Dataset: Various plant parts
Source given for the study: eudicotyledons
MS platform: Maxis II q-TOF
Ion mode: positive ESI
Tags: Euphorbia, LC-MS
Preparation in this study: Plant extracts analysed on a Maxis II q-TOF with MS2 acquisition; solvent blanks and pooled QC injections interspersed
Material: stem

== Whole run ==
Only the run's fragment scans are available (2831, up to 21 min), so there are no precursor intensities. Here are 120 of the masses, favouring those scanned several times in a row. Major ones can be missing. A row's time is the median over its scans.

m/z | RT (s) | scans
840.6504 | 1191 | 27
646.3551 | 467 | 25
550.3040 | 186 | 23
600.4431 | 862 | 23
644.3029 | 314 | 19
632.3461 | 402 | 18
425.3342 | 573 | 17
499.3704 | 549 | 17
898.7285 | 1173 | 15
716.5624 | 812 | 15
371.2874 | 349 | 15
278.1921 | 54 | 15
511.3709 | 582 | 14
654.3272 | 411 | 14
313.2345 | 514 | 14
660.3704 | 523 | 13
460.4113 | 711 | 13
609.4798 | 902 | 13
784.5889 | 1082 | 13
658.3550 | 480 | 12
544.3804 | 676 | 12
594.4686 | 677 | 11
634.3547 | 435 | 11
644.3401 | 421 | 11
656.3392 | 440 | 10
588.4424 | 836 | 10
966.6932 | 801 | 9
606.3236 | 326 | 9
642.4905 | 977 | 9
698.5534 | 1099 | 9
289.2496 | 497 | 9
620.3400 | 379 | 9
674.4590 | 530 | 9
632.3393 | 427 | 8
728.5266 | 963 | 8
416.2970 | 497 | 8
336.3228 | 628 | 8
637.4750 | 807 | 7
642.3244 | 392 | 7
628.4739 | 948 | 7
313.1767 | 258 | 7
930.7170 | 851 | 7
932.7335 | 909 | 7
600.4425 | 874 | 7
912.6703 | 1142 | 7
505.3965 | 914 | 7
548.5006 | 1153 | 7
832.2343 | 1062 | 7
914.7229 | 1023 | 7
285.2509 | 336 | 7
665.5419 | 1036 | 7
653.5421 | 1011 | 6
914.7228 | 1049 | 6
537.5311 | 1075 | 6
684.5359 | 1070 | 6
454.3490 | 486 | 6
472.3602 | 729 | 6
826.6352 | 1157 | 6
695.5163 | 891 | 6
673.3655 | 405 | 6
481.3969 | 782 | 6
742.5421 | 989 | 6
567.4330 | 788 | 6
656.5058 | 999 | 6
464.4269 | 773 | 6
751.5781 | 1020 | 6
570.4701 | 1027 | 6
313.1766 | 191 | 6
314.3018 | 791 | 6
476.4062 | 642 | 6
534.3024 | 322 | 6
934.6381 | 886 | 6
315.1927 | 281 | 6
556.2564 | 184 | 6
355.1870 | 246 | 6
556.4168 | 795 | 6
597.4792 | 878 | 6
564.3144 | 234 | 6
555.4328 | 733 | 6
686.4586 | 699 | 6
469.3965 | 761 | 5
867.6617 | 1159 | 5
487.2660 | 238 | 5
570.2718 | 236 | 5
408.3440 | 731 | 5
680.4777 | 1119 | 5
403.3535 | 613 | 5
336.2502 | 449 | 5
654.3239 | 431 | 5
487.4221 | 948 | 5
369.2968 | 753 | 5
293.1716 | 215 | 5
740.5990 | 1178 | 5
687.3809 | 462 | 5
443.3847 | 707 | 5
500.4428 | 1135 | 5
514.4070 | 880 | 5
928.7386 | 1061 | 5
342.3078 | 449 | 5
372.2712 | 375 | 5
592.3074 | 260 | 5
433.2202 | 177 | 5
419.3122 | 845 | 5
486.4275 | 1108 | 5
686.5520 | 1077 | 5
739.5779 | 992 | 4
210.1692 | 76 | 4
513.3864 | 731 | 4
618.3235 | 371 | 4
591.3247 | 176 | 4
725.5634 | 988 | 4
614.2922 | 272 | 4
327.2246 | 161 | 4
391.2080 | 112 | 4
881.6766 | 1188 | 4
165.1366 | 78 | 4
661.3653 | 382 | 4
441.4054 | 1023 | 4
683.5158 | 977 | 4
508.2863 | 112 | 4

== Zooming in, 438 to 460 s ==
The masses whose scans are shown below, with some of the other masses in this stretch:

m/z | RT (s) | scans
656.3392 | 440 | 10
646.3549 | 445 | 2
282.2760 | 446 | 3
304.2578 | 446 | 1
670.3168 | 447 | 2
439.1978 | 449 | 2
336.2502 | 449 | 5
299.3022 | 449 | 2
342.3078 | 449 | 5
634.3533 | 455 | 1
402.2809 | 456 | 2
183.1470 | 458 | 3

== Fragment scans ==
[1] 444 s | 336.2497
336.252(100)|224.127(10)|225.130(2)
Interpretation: Composition C20H34NO3+; not identified further. Confidence 0.99.

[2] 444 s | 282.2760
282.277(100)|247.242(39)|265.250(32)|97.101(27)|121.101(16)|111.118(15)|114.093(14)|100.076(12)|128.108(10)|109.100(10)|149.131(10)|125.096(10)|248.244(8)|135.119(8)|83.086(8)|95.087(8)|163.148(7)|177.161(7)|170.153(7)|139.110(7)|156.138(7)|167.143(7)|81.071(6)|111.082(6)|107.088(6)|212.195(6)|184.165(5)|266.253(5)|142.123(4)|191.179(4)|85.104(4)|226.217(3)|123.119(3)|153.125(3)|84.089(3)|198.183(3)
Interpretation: Losses from the precursor: NH3 to 265.250. A weak lead: FA 18:1 amide, C18H35NO, [M+H]+. Confidence 0.61.

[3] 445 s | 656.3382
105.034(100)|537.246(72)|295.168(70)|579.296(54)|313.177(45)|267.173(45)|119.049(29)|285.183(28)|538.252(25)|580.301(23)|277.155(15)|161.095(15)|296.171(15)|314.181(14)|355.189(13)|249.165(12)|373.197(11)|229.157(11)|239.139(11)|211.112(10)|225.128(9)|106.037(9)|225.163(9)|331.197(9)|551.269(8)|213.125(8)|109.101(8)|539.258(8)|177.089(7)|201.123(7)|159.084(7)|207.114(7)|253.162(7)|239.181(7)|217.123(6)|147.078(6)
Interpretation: Composition C36H50NO10+; not identified further. Confidence 0.98.

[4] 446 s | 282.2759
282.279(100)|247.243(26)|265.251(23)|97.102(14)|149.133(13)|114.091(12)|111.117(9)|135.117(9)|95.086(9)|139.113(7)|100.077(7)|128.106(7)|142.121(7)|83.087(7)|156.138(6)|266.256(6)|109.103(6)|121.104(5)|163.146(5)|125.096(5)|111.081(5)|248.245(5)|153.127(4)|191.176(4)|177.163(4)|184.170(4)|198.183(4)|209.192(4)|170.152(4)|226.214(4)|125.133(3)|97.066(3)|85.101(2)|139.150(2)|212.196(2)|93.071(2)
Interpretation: C18H36NO+; most likely C18H35NO as [M+H]+. No structure assigned. Confidence 0.95. Class: Fatty Acyls.

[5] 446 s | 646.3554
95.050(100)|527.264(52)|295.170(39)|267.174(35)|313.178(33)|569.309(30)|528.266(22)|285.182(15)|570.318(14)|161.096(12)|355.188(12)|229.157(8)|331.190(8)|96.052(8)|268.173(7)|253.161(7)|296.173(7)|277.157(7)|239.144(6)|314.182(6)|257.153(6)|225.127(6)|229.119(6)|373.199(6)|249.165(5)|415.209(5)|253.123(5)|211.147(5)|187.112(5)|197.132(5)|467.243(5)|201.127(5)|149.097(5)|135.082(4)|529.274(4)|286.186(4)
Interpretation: C35H52NO10+; most likely C35H48O10 as [M+NH4]+. No structure assigned. This scan alone may not settle the call. Confidence 0.88.

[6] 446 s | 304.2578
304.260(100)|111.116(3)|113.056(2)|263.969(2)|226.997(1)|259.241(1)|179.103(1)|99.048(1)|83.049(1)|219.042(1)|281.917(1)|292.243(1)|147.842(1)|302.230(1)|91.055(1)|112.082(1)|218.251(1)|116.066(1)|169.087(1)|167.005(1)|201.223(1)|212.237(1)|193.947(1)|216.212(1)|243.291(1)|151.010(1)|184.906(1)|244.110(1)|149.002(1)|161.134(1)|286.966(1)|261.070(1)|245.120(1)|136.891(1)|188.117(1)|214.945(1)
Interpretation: Comes out with scan 2, and the two masses fit one molecule, C18H35NO, as [M+H]+ there and [M+Na]+ here. That would make the ion C18H35NNaO+.

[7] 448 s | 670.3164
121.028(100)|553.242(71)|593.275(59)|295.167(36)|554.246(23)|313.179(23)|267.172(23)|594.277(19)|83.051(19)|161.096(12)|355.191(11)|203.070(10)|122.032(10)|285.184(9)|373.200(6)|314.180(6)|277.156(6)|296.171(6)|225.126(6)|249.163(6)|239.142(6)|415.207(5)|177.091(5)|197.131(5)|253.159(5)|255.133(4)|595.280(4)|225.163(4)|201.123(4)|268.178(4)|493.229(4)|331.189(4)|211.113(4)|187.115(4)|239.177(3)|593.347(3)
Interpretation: Ion formula probably C36H48NO11+. This scan alone may not settle the call. Confidence 0.74.

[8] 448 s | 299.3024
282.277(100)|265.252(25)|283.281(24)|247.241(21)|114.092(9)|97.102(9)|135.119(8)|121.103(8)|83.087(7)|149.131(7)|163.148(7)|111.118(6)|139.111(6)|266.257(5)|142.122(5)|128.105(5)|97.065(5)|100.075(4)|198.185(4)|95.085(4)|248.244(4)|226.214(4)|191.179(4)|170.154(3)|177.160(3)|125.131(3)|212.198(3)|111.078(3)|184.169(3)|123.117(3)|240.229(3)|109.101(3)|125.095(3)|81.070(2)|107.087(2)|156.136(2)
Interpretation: Elutes with scan 2, and the two masses fit one molecule, C18H35NO, as [M+H]+ there and [M+NH4]+ here. That would make the ion C18H39N2O+.

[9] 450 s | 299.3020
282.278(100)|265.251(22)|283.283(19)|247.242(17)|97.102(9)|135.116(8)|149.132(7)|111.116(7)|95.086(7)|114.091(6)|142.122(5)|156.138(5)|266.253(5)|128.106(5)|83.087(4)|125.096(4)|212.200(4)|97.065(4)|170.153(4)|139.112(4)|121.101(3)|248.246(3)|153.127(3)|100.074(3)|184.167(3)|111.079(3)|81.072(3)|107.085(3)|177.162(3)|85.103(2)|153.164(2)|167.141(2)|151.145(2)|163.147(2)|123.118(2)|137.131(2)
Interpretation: Comes out with scan 2, and together they fit one molecule, C18H35NO, as [M+H]+ there and [M+NH4]+ here. The ion is then C18H39N2O+.

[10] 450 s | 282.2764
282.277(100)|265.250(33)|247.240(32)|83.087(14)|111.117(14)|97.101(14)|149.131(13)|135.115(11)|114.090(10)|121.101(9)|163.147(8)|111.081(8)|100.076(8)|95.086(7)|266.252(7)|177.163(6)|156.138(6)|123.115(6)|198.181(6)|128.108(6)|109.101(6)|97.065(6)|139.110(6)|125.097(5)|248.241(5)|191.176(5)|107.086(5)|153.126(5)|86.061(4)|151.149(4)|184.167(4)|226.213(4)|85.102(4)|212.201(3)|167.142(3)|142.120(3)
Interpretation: Composition C18H36NO+; not identified further. Confidence 1.00. Class: Fatty Acyls.

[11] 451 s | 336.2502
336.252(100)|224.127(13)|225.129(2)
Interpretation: Composition C20H34NO3+; not identified further. Confidence 0.99.

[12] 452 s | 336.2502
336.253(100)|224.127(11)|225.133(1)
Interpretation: Composition C20H34NO3+; not identified further. Confidence 0.99.

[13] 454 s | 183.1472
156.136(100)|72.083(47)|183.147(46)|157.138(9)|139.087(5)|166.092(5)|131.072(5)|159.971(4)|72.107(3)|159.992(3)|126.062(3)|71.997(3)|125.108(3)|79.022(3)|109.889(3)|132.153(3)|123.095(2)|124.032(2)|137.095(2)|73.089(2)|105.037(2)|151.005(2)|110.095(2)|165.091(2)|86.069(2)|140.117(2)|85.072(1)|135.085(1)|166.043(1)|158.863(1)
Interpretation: C10H19N2O+; most likely C10H18N2O as [M+H]+. No structure assigned. Confidence 0.95.
Possible structures (probability): N-(1-cyano-2-methylpropyl)-3-methylbutanamide, CC(C)CC(=O)NC(C#N)C(C)C as [M+H]+: 0.08 | Valrocemide, CCCC(CCC)C(=O)NCC(N)=O as [M+H-H2O]+: 0.04 | N-(1-cyano-2-methylpropyl)-2,2-dimethylpropanamide, CC(C)C(C#N)NC(=O)C(C)(C)C as [M+H]+: 0.04 | something else: 0.84

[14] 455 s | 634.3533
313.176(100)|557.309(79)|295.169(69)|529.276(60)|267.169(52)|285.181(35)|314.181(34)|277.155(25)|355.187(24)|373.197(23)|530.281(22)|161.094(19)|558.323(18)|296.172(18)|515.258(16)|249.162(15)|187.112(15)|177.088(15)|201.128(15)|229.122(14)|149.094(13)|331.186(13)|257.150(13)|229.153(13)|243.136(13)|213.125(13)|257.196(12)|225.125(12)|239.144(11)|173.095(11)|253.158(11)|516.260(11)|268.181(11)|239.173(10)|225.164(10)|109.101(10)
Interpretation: Composition C34H52NO10+; not identified further. Confidence 0.99.

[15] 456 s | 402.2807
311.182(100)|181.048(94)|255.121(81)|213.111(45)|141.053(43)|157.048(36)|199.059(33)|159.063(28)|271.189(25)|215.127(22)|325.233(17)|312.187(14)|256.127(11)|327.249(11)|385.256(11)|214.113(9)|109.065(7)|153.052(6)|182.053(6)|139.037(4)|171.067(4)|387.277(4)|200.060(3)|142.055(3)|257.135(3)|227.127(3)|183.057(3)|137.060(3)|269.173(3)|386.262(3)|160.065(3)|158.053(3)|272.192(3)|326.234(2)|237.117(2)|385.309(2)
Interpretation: Losses from the precursor: NH3 to 385.256, C2H5NO2 to 327.249.

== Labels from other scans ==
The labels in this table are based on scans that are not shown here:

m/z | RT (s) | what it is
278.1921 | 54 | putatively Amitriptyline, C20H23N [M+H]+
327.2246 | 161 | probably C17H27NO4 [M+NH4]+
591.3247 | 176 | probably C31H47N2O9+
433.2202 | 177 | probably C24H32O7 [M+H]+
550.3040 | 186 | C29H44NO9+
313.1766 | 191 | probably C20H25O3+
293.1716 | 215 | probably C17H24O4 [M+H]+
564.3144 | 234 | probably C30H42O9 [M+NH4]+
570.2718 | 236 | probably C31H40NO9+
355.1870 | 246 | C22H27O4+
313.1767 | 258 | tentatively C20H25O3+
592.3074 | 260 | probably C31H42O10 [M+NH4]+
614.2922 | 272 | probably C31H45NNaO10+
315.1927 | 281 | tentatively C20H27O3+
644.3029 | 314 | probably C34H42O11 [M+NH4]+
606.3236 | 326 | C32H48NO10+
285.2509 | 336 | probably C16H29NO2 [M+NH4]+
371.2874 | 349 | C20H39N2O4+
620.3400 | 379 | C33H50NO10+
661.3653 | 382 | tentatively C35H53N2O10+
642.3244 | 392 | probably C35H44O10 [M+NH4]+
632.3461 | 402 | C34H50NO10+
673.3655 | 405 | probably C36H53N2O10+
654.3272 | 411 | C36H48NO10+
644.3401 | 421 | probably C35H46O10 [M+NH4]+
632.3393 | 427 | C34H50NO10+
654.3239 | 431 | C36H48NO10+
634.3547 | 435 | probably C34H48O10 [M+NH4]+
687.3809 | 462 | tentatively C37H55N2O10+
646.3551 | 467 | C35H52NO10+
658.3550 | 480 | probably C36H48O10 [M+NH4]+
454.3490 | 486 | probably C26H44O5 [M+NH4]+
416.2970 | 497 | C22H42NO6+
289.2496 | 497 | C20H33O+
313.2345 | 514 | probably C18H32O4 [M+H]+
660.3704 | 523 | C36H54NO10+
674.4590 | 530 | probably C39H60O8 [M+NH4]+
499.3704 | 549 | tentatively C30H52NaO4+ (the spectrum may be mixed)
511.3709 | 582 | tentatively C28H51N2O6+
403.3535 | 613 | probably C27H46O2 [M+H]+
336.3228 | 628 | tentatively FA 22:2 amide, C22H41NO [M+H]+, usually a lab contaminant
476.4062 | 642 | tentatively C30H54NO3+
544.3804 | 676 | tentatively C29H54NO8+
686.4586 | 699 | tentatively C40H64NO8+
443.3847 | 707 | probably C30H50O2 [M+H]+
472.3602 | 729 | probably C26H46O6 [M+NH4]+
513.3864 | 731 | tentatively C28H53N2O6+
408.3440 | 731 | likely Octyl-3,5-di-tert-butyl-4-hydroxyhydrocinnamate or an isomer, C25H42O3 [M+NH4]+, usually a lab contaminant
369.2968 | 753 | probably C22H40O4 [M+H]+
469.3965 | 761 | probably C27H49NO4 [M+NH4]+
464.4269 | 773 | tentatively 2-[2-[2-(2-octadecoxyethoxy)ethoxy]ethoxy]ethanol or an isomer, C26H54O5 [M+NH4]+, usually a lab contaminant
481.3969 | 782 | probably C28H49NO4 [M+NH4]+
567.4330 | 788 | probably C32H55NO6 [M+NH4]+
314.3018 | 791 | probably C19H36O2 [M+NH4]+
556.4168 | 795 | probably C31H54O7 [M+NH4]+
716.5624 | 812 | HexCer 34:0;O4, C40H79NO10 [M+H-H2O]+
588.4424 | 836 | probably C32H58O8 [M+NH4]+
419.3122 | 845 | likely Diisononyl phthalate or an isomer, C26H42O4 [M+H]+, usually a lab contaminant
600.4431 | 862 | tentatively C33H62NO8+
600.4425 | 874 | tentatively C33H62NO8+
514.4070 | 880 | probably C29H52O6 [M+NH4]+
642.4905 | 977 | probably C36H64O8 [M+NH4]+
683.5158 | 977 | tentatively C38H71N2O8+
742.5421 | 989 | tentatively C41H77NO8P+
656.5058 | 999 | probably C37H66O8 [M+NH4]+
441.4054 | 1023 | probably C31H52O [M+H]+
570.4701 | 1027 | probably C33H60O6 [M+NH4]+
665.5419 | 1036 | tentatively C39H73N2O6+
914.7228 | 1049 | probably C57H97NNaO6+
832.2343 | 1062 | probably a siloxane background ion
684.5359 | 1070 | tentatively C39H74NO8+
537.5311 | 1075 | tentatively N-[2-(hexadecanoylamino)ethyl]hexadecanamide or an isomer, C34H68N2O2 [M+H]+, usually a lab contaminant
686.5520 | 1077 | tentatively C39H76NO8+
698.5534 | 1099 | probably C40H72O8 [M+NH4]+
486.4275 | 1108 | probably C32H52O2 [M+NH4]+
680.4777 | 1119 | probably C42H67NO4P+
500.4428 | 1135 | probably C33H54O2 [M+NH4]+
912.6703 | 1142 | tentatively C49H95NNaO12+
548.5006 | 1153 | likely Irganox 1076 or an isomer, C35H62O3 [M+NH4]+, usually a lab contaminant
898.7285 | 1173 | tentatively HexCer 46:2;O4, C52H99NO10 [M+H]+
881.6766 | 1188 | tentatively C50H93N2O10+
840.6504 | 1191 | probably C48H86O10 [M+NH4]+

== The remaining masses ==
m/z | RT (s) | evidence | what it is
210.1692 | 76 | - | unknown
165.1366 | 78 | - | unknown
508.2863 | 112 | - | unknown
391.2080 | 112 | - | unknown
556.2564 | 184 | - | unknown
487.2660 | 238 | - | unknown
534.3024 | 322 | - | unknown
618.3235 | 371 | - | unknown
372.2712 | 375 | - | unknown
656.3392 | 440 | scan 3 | C36H50NO10+
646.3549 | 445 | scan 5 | probably C35H48O10 [M+NH4]+
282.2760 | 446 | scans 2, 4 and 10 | tentatively FA 18:1 amide, C18H35NO [M+H]+, usually a lab contaminant
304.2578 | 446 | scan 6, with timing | probably [M+Na]+ of the molecule that gives 282.2760 (tentatively FA 18:1 amide), usually a lab contaminant
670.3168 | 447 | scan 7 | tentatively C36H48NO11+
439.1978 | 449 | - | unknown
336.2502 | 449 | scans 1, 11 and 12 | C20H34NO3+
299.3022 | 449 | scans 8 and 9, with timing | probably [M+NH4]+ of the molecule that gives 282.2760 (tentatively FA 18:1 amide), usually a lab contaminant
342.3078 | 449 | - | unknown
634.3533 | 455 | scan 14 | C34H52NO10+
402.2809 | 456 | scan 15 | unknown
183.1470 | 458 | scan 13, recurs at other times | probably C10H18N2O [M+H]+ (perhaps background, or a peak's tail)
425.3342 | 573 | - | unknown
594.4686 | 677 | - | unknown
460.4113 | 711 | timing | probably [M+NH4]+ of the molecule that gives 443.3847 (C30H50O2)
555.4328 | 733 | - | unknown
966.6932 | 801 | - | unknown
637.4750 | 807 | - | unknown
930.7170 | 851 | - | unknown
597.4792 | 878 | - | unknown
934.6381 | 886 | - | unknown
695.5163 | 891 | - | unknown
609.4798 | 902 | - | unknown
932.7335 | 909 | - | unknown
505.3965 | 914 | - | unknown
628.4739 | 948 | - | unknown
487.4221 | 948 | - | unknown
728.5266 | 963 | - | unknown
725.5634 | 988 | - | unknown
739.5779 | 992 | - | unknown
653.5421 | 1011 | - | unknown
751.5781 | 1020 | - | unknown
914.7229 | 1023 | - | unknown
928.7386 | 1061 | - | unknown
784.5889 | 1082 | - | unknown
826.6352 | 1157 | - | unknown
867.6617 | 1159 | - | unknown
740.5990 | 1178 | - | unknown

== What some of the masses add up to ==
- At 446 s, 3 masses probably come from one molecule, tentatively FA 18:1 amide (C18H35NO), usually a lab contaminant: 282.2760 [M+H]+, 304.2578 [M+Na]+ and 299.3022 [M+NH4]+.
- At 707 s, 2 masses probably come from one molecule, C30H50O2: 443.3847 [M+H]+ and 460.4113 [M+NH4]+.